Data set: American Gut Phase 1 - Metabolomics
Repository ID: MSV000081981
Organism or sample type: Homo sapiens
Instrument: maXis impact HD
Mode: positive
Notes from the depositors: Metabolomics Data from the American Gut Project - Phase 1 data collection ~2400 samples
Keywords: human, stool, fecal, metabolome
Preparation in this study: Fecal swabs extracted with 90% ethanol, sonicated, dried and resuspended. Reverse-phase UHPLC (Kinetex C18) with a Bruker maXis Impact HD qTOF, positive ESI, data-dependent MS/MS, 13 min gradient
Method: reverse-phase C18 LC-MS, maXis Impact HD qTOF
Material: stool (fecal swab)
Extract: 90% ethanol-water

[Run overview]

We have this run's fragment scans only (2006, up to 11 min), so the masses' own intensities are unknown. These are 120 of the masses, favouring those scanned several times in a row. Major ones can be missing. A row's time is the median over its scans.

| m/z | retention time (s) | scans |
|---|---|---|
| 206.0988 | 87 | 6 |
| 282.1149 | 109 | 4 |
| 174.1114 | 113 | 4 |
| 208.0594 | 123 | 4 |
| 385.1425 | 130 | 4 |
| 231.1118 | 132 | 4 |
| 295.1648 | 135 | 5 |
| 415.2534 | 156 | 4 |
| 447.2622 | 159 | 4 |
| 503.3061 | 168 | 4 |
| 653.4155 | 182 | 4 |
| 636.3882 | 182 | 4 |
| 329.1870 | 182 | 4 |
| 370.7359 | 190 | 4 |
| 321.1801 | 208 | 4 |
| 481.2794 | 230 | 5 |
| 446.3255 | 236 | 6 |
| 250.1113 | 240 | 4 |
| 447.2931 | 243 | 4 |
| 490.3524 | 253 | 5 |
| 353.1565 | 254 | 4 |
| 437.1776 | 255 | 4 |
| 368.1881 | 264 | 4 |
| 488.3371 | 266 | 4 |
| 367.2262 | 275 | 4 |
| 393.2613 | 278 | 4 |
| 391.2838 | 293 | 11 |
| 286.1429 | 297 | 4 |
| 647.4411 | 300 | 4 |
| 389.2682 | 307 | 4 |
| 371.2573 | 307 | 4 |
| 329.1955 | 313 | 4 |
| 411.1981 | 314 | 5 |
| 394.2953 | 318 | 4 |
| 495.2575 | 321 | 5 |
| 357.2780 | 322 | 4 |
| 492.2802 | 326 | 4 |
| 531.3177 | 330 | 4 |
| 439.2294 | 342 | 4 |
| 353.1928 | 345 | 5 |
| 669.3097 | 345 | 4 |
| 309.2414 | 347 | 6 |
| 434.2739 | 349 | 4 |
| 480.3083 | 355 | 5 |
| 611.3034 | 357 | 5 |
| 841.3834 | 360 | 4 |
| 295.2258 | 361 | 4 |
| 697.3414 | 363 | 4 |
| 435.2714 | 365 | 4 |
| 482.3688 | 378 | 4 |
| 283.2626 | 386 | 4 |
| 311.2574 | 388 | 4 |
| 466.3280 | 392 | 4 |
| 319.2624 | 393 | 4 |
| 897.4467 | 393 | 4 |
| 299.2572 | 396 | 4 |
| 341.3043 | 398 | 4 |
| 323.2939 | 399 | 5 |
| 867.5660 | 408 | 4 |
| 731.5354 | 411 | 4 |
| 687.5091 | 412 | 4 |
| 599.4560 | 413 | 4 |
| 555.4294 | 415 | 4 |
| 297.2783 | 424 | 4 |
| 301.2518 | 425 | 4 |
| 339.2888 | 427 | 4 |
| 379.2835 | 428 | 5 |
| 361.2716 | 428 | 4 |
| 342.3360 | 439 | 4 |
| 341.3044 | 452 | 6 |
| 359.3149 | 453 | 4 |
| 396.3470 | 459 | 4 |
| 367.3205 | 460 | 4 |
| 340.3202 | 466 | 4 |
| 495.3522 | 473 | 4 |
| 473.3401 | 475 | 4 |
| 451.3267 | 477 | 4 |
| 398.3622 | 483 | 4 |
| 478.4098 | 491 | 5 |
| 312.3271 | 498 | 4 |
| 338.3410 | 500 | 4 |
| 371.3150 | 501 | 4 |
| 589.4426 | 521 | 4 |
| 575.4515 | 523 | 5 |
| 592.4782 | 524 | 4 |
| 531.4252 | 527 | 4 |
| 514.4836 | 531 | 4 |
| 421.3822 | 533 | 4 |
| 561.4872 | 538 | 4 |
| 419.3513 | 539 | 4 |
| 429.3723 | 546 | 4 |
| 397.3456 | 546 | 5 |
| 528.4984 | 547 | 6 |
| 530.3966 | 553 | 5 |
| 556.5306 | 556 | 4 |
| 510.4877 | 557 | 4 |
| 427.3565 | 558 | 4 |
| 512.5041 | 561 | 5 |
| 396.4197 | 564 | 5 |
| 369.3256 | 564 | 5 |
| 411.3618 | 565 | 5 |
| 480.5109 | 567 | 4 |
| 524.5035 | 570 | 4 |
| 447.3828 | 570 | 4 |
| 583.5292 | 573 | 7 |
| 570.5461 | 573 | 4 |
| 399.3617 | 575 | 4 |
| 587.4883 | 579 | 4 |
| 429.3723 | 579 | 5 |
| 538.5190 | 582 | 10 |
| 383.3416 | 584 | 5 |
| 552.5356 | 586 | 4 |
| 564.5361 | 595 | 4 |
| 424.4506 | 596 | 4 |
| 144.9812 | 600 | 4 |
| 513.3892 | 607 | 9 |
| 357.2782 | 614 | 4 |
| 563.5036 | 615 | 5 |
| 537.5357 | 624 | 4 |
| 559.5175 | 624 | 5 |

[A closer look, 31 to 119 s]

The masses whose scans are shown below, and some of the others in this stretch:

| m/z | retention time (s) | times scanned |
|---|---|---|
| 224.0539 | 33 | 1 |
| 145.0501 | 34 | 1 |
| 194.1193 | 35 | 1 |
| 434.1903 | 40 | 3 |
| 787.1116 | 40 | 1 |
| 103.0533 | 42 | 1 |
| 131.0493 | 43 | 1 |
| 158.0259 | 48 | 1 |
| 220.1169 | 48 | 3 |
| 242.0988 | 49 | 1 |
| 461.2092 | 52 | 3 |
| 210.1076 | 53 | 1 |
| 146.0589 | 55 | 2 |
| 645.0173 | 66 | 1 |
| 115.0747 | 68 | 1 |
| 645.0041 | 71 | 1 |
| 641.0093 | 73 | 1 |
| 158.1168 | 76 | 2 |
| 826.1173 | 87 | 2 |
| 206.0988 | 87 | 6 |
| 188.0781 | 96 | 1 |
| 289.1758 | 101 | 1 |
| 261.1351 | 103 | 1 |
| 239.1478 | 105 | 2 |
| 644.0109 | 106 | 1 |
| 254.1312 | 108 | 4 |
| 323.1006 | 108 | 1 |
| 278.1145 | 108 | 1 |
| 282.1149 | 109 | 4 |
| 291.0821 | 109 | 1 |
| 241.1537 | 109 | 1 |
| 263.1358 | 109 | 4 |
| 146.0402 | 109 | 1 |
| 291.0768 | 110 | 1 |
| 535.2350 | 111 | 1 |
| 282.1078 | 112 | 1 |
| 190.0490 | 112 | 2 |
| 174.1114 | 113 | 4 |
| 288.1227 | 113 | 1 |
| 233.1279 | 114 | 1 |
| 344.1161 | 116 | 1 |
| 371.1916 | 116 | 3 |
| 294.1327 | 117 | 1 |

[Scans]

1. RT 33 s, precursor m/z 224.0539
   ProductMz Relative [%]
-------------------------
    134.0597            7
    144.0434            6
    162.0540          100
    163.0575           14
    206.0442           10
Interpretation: Likely formula C10H9NO5 ([M+H]+, ion C10H10NO5+).
Ranked candidates for C10H9NO5 [M+H]+: 2,3-dihydro-3,5-dihydroxy-2-oxo-3-indoleacetic acid, O=C(O)CC1(O)C(=O)Nc2ccc(O)cc21, p=0.45; none of these, p=0.55
Fragment ions: m/z 206.0442 C10H8NO4+ loss of H2O; m/z 162.0540 C9H8NO2+ loss of CH2O3; m/z 144.0434 C9H6NO+ loss of CH4O4; m/z 134.0597 C8H8NO+ loss of C2H2O4

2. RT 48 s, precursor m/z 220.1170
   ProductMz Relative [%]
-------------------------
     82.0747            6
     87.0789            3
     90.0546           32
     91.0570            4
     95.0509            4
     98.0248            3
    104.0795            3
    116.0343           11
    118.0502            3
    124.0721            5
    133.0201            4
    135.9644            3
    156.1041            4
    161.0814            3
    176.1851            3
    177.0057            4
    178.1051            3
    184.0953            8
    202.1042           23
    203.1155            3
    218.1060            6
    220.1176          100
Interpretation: Composition C9H18NO5+; not identified further. This scan alone may not settle the call.

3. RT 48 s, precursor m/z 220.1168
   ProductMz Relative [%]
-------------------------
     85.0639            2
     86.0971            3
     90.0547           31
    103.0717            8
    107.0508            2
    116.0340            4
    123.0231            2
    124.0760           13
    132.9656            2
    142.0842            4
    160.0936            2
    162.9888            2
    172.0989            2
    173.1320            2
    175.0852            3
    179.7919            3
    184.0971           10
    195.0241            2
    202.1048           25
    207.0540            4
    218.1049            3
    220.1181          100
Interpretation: Likely pantothenic acid, CC(C)(CO)C(O)C(=O)NCCC(=O)O (C9H17NO5, [M+H]+). Class: Organooxygen compounds.
Ranked candidates for C9H17NO5 [M+H]+: pantothenic acid, CC(C)(CO)C(O)C(=O)NCCC(=O)O, p=0.90; none of these, p=0.10
Fragment ions: m/z 220.1181 C9H18NO5+ precursor; m/z 202.1048 C9H16NO4+ loss of H2O; m/z 184.0971 C9H14NO3+ loss of 2 H2O; m/z 142.0842 C7H12NO2+ loss of C2H6O3; m/z 124.0760 C7H10NO+; m/z 116.0340 C4H6NO3+; m/z 90.0547 C3H8NO2+; m/z 86.0971 C5H12N+; m/z 85.0639 C5H9O+

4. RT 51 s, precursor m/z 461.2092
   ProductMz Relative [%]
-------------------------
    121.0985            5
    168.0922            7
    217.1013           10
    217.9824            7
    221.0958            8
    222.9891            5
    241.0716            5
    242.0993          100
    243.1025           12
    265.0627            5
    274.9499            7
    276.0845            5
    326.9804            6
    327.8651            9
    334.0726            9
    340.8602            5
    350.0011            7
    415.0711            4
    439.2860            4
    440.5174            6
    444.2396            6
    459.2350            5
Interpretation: Comes out with scan 3, and together they fit one molecule, C9H17NO5, as [M+H]+ there and [2M+Na]+ here. So this ion is probably C18H34N2NaO10+.
Fragment ions: m/z 334.0726 C10H17NNaO10+; m/z 221.0958 C16H13O+; m/z 217.1013 C17H13+

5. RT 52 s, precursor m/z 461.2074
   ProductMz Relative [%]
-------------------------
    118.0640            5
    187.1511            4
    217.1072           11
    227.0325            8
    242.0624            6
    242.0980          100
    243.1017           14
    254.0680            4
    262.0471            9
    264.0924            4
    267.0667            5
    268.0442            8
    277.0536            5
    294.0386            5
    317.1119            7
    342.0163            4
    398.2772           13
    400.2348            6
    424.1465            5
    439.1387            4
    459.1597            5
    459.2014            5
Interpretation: Comes out with scan 3, and the two masses fit one molecule, C9H17NO5, as [M+H]+ there and [2M+Na]+ here. That would make the ion C18H34N2NaO10+.
Fragment ions: m/z 267.0667 C7H16NaO9+; m/z 242.0980 C9H17NNaO5+; m/z 227.0325 C13H7O4+; m/z 217.1072 C10H17O5+; m/z 118.0640 C8H8N+

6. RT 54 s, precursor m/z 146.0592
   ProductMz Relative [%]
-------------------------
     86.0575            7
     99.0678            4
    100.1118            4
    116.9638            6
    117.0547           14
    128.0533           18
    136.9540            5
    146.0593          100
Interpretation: Composition C9H8NO+; not identified further. This scan alone may not settle the call.

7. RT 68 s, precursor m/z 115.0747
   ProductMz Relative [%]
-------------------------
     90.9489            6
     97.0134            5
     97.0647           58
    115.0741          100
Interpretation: Likely formula C6H10O2 ([M+H]+, ion C6H11O2+).
Ranked candidates for C6H10O2 [M+H]+: Gamma-Caprolactone, CCC1CCC(=O)O1, p=0.30; none of these, p=0.70
Fragment ions: m/z 115.0741 C6H11O2+ precursor; m/z 97.0647 C6H9O+ loss of H2O

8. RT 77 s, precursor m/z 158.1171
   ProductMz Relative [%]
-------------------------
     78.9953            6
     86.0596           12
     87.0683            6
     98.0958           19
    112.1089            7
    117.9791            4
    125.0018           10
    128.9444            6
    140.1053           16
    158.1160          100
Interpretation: Likely formula C8H15NO2 ([M+H]+, ion C8H16NO2+).
Fragment ions: m/z 158.1160 C8H16NO2+ precursor; m/z 140.1053 C8H14NO+ loss of H2O; m/z 98.0958 C6H12N+ loss of C2H4O2; m/z 86.0596 C4H8NO+ loss of C4H8O

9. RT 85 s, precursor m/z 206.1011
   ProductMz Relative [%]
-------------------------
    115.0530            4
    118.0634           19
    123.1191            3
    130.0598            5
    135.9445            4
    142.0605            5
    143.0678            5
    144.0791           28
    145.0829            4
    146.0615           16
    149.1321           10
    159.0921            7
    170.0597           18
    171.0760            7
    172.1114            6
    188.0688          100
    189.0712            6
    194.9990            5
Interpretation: By mass alone: 172.1114 C12H14N+.

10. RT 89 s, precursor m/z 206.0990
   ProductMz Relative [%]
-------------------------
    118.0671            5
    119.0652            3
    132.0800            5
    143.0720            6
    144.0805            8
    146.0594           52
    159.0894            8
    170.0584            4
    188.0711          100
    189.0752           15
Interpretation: By mass alone: 144.0805 C10H10N+, 132.0800 C9H10N+.

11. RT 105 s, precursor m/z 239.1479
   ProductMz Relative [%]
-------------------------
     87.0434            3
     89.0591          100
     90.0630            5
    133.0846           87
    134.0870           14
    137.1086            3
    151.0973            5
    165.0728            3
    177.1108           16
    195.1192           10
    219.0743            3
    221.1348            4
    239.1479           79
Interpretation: Likely pentaethylene glycol, OCCOCCOCCOCCOCCO (C10H22O6, [M+H]+). Class: Organooxygen compounds. This scan alone may not settle the call.
Ranked candidates for C10H22O6 [M+H]+: pentaethylene glycol, OCCOCCOCCOCCOCCO, p=0.86; none of these, p=0.14
Fragment ions: m/z 239.1479 C10H23O6+ precursor; m/z 177.1108 C8H17O4+ loss of C2H6O2; m/z 133.0846 C6H13O3+; m/z 89.0591 C4H9O2+

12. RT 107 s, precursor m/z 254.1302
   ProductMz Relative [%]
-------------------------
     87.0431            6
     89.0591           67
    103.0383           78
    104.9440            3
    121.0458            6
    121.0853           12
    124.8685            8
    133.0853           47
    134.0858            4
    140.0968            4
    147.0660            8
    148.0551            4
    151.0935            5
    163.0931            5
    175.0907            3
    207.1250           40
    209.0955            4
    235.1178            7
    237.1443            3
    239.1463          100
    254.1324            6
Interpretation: No annotation.

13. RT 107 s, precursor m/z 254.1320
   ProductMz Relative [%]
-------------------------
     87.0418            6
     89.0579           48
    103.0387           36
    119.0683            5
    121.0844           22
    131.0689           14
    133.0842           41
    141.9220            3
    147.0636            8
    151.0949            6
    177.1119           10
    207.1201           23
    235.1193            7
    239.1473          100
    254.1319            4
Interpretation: By mass alone: 121.0844 C5H13O3+, 119.0683 C5H11O3+, 103.0387 C4H7O3+, 89.0579 C4H9O2+.

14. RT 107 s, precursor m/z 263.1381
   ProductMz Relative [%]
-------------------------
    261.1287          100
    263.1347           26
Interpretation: Ion formula probably C12H20N2NaO3+. Another ion of the same compound would help confirm this.

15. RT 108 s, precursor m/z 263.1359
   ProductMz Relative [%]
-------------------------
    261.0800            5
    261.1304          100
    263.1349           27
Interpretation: Ion formula probably C12H20N2NaO3+. Another ion of the same compound would help confirm this.

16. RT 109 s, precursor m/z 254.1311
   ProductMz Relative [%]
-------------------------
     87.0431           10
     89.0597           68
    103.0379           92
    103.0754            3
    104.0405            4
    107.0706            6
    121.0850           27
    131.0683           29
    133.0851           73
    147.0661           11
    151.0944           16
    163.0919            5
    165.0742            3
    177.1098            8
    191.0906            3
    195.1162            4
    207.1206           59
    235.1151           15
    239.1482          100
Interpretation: Unassigned.

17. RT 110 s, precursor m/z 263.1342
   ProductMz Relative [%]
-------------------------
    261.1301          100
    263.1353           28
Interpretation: Ion formula probably C12H20N2NaO3+. Another ion of the same compound would help confirm this.

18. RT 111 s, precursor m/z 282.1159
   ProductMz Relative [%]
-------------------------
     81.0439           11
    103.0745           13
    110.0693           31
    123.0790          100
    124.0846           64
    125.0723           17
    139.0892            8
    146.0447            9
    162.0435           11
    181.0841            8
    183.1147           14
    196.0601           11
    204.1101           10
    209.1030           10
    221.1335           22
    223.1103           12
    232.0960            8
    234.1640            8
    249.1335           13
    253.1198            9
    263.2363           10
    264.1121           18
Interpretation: No confident match or formula.

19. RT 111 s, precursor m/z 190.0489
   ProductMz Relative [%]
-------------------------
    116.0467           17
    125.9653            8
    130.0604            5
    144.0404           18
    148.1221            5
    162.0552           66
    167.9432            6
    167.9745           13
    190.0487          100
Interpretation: Likely formula C10H7NO3 ([M+H]+, ion C10H8NO3+). This scan alone may not settle the call.
Ranked candidates for C10H7NO3 [M+H]+: Kynurenic acid, O=C(O)c1cc(=O)c2ccccc2[nH]1, p=0.45; 8-hydroxy-2-quinolinecarboxylic acid, O=C(O)c1ccc2cccc(O)c2n1, p=0.06; none of these, p=0.49
Fragment ions: m/z 190.0487 C10H8NO3+ precursor; m/z 162.0552 C9H8NO2+ loss of CO

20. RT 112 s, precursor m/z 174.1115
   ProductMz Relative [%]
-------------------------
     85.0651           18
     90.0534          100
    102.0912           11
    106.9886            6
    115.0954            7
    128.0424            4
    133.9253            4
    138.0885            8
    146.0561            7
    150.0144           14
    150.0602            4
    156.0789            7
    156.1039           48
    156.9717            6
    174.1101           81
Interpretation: Likely formula C8H15NO3 ([M+H]+, ion C8H16NO3+). This scan alone may not settle the call.
Fragment ions: m/z 174.1101 C8H16NO3+ precursor; m/z 102.0912 C5H12NO+ loss of C3H4O2; m/z 90.0534 C3H8NO2+ loss of C5H8O; m/z 85.0651 C5H9O+ loss of C3H7NO2

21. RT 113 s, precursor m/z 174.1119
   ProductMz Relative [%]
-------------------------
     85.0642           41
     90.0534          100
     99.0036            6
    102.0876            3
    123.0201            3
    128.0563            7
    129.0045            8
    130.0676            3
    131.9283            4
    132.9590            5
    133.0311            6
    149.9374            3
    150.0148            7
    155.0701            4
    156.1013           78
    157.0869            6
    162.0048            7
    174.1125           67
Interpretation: Likely formula C8H15NO3 ([M+H]+, ion C8H16NO3+). This scan alone may not settle the call.
Fragment ions: m/z 174.1125 C8H16NO3+ precursor; m/z 156.1013 C8H14NO2+ loss of H2O; m/z 90.0534 C3H8NO2+ loss of C5H8O; m/z 85.0642 C5H9O+ loss of C3H7NO2

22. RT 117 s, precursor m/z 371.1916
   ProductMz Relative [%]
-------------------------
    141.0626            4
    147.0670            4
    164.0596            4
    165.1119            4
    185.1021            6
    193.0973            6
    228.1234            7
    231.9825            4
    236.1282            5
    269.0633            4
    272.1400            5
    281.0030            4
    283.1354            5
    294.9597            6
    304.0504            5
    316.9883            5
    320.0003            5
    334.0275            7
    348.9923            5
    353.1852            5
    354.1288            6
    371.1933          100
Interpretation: Ion formula probably C16H27N4O6+. Another ion of the same compound would help confirm this.

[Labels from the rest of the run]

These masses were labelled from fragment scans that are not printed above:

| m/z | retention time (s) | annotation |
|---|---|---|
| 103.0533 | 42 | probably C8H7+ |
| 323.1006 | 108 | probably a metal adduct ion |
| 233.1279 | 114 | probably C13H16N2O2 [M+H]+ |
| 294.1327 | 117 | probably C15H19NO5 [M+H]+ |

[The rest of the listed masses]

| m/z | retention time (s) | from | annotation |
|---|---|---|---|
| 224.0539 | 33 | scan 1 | probably C10H9NO5 [M+H]+ |
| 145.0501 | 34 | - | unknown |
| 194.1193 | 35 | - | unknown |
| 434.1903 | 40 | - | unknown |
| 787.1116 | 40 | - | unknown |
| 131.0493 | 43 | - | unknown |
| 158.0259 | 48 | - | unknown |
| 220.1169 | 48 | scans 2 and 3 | likely pantothenic acid, C9H17NO5 [M+H]+ |
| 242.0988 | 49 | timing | probably [M+Na]+ of the molecule that gives 220.1169 (likely pantothenic acid) |
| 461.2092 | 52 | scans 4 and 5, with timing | probably [2M+Na]+ of the molecule that gives 220.1169 (likely pantothenic acid) |
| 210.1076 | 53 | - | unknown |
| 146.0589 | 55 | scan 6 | probably C9H8NO+ |
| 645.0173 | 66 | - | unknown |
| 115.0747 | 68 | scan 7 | probably C6H10O2 [M+H]+ |
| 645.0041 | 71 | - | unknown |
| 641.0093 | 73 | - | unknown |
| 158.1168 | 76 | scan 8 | probably C8H15NO2 [M+H]+ |
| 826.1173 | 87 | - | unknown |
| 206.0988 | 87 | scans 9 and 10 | unknown |
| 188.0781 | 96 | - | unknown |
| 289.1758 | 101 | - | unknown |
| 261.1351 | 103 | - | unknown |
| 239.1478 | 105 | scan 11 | likely pentaethylene glycol, C10H22O6 [M+H]+, usually a lab contaminant |
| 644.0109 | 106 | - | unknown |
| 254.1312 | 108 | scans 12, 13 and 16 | unknown |
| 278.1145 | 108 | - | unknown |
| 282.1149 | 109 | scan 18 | unknown |
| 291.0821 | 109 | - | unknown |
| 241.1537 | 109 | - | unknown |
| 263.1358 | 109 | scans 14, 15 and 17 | tentatively C12H20N2NaO3+ |
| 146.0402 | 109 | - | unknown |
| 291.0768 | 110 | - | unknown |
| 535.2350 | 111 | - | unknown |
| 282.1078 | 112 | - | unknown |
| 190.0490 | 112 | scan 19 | probably C10H7NO3 [M+H]+ |
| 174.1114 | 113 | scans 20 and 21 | probably C8H15NO3 [M+H]+ |
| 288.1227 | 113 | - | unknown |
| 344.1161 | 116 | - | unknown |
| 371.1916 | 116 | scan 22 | tentatively C16H27N4O6+ |

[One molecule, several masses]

- At 48 s, 3 masses probably come from one molecule, likely pantothenic acid (C9H17NO5): 220.1169 [M+H]+, 242.0988 [M+Na]+ and 461.2092 [2M+Na]+.